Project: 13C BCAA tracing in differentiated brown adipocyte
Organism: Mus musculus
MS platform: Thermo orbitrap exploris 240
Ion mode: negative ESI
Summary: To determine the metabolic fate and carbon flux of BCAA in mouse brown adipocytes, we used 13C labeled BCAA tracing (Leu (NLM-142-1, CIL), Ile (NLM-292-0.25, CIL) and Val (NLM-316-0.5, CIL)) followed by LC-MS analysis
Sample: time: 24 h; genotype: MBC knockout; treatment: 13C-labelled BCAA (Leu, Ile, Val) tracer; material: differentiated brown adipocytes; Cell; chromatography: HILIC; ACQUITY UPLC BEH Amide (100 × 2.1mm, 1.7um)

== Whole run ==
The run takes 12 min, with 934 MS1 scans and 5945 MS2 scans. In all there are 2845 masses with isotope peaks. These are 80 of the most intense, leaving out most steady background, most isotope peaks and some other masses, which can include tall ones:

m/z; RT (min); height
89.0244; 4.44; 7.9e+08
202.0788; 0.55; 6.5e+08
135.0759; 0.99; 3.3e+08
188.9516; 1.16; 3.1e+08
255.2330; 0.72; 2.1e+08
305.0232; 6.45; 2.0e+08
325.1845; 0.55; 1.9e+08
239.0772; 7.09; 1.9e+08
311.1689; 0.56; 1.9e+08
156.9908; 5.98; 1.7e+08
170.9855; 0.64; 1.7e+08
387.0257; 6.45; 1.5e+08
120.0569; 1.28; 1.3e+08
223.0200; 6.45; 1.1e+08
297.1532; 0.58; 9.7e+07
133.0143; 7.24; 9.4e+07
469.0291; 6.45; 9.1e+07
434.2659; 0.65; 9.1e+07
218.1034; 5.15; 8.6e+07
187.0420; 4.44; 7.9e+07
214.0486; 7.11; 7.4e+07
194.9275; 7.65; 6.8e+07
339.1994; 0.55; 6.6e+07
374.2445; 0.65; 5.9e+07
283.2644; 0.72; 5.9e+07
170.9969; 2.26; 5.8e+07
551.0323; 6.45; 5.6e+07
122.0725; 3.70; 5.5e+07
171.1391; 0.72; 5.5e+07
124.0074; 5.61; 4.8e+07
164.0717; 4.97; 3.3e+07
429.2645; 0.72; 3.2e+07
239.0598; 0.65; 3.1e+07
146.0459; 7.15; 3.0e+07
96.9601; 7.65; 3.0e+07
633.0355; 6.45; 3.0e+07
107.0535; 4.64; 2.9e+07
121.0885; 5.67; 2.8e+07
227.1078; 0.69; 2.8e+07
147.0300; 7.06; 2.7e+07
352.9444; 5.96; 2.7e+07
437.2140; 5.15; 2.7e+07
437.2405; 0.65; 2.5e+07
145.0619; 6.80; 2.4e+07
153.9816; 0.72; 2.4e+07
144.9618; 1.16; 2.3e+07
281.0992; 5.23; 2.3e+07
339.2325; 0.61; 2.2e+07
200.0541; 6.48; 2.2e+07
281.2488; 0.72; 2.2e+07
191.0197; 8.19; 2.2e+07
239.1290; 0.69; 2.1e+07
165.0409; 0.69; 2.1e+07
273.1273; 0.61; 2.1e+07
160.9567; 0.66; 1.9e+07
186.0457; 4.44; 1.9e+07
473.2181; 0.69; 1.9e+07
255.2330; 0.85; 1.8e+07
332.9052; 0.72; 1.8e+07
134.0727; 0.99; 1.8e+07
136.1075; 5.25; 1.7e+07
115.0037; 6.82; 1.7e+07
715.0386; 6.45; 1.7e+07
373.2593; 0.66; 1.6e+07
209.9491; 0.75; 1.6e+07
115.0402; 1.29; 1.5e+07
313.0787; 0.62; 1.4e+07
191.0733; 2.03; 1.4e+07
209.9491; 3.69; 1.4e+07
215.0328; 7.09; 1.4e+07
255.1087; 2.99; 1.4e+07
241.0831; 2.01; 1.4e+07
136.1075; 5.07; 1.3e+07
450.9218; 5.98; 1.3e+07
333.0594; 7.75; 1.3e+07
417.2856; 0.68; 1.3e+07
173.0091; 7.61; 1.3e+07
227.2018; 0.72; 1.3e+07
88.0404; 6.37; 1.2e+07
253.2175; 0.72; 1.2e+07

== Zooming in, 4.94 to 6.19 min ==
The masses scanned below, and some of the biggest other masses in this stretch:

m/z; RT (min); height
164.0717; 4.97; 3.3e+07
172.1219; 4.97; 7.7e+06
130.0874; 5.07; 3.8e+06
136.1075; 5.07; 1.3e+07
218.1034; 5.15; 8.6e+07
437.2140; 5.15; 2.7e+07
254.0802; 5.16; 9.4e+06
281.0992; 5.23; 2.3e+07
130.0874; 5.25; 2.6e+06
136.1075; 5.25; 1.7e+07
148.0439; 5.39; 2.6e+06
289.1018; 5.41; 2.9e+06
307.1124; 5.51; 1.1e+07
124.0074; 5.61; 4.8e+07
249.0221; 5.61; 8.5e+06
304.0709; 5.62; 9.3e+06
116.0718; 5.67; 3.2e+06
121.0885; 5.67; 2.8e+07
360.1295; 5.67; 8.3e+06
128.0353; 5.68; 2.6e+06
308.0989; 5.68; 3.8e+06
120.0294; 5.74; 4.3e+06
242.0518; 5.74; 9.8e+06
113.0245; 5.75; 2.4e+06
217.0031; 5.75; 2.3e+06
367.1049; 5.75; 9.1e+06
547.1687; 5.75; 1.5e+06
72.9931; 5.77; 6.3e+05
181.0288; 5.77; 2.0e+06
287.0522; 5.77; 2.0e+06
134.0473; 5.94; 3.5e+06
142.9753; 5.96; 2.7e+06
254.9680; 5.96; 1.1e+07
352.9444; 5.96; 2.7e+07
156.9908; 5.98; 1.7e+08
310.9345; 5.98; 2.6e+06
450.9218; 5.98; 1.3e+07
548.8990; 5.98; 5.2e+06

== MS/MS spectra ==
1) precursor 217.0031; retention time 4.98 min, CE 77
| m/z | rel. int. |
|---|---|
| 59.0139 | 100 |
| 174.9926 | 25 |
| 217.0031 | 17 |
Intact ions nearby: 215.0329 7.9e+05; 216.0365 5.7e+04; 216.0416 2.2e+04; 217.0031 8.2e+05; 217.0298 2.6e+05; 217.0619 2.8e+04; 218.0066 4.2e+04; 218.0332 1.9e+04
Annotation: Neutral losses: C2H2O to 174.9926. Low-mass fragments fit 59.0139 C2H3O2-. Ranked ion formulas (unconfirmed): C4H11O6P2-, score 0.26.

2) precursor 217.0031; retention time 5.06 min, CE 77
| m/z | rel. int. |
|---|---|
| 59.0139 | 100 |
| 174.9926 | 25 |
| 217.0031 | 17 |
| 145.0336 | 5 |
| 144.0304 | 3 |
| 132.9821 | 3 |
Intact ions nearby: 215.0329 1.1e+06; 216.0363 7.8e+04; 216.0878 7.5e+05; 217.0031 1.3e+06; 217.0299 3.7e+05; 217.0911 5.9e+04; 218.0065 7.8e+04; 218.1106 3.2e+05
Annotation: Neutral losses: C2H2O to 174.9926. Low-mass fragments fit 59.0139 C2H3O2-.

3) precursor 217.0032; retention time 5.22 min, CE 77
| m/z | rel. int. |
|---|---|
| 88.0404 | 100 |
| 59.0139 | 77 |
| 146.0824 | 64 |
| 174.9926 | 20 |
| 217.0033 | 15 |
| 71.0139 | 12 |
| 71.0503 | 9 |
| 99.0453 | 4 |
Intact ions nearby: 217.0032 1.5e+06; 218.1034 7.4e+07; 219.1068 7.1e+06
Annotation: Neutral losses: C2H2O to 174.9926. Low-mass fragments fit 71.0139 C3H3O2-, 59.0139 C2H3O2-.

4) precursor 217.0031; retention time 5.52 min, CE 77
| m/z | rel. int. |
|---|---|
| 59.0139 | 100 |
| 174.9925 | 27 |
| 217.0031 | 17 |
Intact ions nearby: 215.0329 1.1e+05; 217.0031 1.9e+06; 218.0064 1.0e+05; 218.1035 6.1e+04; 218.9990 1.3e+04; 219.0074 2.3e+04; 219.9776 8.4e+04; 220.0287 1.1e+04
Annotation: Neutral losses: C2H2O to 174.9925. Low-mass fragments fit 59.0139 C2H3O2-. Ranked ion formulas (unconfirmed): C4H11O6P2-, score 0.10.

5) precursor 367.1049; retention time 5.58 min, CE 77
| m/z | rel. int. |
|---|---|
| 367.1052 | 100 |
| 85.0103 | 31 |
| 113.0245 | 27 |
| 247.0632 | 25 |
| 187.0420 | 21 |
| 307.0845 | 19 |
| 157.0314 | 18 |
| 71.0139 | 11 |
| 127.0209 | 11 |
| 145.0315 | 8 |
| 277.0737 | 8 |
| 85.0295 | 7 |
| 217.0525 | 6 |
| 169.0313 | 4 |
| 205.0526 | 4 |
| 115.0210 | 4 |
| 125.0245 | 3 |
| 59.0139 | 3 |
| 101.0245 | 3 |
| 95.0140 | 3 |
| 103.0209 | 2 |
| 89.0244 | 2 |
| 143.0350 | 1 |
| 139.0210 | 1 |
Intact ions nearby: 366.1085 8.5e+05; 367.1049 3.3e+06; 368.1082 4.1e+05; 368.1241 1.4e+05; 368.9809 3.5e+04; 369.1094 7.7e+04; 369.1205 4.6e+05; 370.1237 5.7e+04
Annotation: Neutral losses: C2H4O2 to 307.0845, C6H10O5 to 205.0526, C6H12O6 to 187.0420. Low-mass fragments fit 125.0245 C6H5O3-, 113.0245 C5H5O3-, 101.0245 C4H5O3-, 95.0140 C5H3O2-, 89.0244 C3H5O3-, 85.0295 C4H5O2-, 71.0139 C3H3O2-, 59.0139 C2H3O2-. Often a marker: 113.0245 (hexuronic acid or hexose fragment); isomers are possible.

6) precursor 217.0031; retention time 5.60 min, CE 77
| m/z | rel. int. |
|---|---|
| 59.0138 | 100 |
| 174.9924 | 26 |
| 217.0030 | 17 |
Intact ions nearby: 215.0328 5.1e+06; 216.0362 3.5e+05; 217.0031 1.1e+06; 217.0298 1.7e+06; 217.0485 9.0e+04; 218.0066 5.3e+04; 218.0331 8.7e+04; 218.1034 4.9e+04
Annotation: Low-mass fragments fit 59.0138 C2H3O2-. Ranked ion formulas (unconfirmed): C4H11O6P2-, score 0.11. The spectrum may be mixed.

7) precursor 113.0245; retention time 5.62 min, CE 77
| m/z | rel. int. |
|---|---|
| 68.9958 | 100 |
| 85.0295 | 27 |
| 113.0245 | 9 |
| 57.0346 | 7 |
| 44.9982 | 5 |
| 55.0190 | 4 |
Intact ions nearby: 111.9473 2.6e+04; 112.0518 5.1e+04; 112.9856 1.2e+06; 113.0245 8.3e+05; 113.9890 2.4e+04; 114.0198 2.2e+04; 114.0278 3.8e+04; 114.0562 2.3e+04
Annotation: Ion C5H5O3-, likely [M-H]- of C5H6O3; structure open. Some main peaks are unassigned, so the spectrum may be mixed. The spectrum may be mixed.

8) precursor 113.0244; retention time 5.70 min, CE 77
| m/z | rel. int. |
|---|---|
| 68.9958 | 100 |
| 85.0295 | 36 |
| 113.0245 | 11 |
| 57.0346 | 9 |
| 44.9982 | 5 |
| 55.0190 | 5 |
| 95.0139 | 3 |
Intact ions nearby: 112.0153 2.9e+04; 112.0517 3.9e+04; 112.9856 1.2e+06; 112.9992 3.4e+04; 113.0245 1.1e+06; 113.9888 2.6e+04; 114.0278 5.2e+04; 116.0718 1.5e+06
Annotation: Ion C5H5O3-, likely [M-H]- of C5H6O3; structure open. Some main peaks are unassigned, so the spectrum may be mixed. The spectrum may be mixed.

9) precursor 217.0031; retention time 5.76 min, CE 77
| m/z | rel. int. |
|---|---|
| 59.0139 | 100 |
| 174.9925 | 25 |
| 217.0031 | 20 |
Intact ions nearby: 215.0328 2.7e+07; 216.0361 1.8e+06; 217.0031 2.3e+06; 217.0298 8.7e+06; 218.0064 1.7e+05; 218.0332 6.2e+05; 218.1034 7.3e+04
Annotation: Low-mass fragments fit 59.0139 C2H3O2-. Ranked ion formulas (unconfirmed): C4H11O6P2-, score 0.09. The spectrum may be mixed.

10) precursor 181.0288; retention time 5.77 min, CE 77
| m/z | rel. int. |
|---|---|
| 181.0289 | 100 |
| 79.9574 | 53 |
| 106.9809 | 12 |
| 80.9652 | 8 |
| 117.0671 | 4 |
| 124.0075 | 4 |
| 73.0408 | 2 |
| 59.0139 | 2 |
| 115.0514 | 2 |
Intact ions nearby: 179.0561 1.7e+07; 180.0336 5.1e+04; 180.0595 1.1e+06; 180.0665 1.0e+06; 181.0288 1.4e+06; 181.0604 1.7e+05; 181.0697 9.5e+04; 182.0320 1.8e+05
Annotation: Likely 2-[(2-aminoacetyl)amino]ethanesulfonic acid, NCC(=O)NCCS(=O)(=O)O (C4H10N2O4S, [M-H]-). Estimated probability 0.75.
Ranked candidates for C4H10N2O4S [M-H]-: 2-[(2-aminoacetyl)amino]ethanesulfonic acid, NCC(=O)NCCS(=O)(=O)O: 0.75; not listed: 0.25
Assigned peaks: 59.0139 = C2H3O2-; 73.0408 = C2H5N2O-; 80.9652 = HO3S-; 106.9809 = C2H3O3S- (loss of C2H6N2O); 115.0514 = C4H7N2O2- (loss of H2O2S); 117.0671 = C4H9N2O2- (loss of O2S); 124.0075 = C2H6NO3S- taurine; 181.0289 = C4H9N2O4S- precursor

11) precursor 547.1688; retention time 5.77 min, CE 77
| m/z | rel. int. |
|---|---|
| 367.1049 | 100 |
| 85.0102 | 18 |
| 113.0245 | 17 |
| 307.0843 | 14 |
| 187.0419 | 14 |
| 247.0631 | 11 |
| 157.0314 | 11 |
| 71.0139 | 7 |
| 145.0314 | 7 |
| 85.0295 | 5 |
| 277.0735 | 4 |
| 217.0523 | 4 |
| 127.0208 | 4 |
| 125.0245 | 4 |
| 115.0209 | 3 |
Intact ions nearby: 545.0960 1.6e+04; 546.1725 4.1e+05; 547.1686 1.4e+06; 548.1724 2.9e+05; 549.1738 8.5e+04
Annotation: Neutral losses: C6H12O6 to 367.1049. Low-mass fragments fit 113.0245 C5H5O3-, 71.0139 C3H3O2-. Often a marker: 113.0245 (hexuronic acid or hexose fragment); isomers are possible.

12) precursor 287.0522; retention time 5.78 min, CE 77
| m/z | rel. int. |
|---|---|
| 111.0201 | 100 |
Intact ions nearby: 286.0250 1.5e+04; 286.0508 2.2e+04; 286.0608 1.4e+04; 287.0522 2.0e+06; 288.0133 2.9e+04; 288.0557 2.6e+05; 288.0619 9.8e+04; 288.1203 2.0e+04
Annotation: Ion C10H11N2O8-, likely [M-H]- of C10H12N2O8; structure open. This scan alone may not settle the call. Estimated probability 0.75.
Ranked candidates for C9H10N2O6 [M+HCOO]-: uridine-5'-aldehyde, O=CC1OC(n2ccc(=O)[nH]c2=O)C(O)C1O: 0.16; not listed: 0.84
Assigned peaks: 111.0201 = C4H3N2O2-

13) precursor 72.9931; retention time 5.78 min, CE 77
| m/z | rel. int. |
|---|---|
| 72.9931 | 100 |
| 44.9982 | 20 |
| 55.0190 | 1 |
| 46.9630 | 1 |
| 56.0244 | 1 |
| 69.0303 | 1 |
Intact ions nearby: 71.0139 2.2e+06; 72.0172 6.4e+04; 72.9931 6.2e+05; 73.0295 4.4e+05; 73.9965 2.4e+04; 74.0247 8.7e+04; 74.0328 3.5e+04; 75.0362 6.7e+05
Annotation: The ion is C2HO3-. May be an in-source fragment. Estimated probability 1.00.
Assigned peaks: 44.9982 = CHO2- (loss of CO); 72.9931 = C2HO3- precursor

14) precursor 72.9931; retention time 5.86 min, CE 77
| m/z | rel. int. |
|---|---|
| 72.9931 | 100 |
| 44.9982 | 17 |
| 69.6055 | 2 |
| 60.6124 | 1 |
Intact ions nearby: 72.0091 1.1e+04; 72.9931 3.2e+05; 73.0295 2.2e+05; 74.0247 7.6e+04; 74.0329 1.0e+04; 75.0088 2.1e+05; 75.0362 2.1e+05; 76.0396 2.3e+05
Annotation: The ion is C2HO3-. This scan alone may not settle the call. Estimated probability 0.98.
Ranked candidates for C2H2O3 [M-H]-: glyoxylate, O=CC(=O)O: 0.37; not listed: 0.63
Assigned peaks: 44.9982 = CHO2- (loss of CO); 72.9931 = C2HO3- precursor

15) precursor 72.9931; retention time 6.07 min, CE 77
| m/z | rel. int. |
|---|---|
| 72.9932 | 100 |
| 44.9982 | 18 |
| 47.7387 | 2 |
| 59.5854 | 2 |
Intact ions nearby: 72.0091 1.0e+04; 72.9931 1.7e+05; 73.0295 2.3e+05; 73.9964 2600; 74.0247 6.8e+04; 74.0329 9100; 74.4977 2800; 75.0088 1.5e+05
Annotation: The ion is C2HO3-. This scan alone may not settle the call. Estimated probability 0.98. The spectrum may be mixed.
Ranked candidates for C2H2O3 [M-H]-: glyoxylate, O=CC(=O)O: 0.37; not listed: 0.63
Assigned peaks: 44.9982 = CHO2- (loss of CO); 72.9932 = C2HO3- precursor

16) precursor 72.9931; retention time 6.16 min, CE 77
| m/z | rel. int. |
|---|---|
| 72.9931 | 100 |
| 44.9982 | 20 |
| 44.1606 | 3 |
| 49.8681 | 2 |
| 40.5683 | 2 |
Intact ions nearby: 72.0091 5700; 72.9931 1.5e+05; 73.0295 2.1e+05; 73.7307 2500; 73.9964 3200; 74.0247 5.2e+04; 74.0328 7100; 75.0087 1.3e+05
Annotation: Ion C2HO3-, likely [M-H]- of C2H2O3; structure open. This scan alone may not settle the call. Estimated probability 0.92. The spectrum may be mixed.
Ranked candidates for C2H2O3 [M-H]-: glyoxylate, O=CC(=O)O: 0.45; 2,4-dioxabicyclo[1.1.0]butan-1-ol, OC12OC1O2: 0.07; 3-hydroxyoxiran-2-one, O=C1OC1O: 0.03; dioxet-3-ol, Oc1coo1: 0.03; not listed: 0.42
Assigned peaks: 44.9982 = CHO2- (loss of CO); 72.9931 = C2HO3- precursor

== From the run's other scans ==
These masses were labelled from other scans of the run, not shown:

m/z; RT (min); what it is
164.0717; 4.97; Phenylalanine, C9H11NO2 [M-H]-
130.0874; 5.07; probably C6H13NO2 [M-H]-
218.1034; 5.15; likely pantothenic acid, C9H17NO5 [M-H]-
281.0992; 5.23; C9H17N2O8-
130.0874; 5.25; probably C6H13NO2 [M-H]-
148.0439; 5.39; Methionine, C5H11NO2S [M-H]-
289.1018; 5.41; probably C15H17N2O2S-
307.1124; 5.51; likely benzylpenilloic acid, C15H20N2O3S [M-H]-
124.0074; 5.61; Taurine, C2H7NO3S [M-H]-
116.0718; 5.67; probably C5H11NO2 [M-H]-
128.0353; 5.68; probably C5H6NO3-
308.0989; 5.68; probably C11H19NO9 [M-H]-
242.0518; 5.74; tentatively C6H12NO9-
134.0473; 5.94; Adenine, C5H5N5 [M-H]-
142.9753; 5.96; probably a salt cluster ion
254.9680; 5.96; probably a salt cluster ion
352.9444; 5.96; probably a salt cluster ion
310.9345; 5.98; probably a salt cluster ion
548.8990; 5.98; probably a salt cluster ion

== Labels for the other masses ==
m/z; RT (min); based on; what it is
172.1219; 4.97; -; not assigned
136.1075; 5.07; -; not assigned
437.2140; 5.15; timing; probably [2M-H]- of the molecule that gives 218.1034 (likely pantothenic acid)
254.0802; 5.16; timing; probably [M+Cl]- of the molecule that gives 218.1034 (likely pantothenic acid)
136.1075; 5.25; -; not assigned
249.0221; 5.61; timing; probably [2M-H]- of the molecule that gives 124.0074 (Taurine)
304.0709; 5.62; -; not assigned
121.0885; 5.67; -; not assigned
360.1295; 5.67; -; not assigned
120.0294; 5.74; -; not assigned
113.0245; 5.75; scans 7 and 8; probably C5H6O3 [M-H]- (the spectrum may be mixed)
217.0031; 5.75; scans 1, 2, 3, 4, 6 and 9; not assigned
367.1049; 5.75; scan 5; not assigned
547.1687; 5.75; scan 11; not assigned
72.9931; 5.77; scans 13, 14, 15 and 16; probably C2H2O3 [M-H]- (the spectrum may be mixed)
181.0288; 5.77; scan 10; likely 2-[(2-aminoacetyl)amino]ethanesulfonic acid, C4H10N2O4S [M-H]-
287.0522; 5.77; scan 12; probably C10H12N2O8 [M-H]-
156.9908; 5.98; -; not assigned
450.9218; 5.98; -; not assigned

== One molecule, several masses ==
- At 5.15 min, 3 masses probably come from one molecule, likely pantothenic acid (C9H17NO5): 218.1034 [M-H]-, 254.0802 [M+Cl]- and 437.2140 [2M-H]-.
- At 5.61 min, 2 masses probably come from one molecule, Taurine (C2H7NO3S): 124.0074 [M-H]- and 249.0221 [2M-H]-.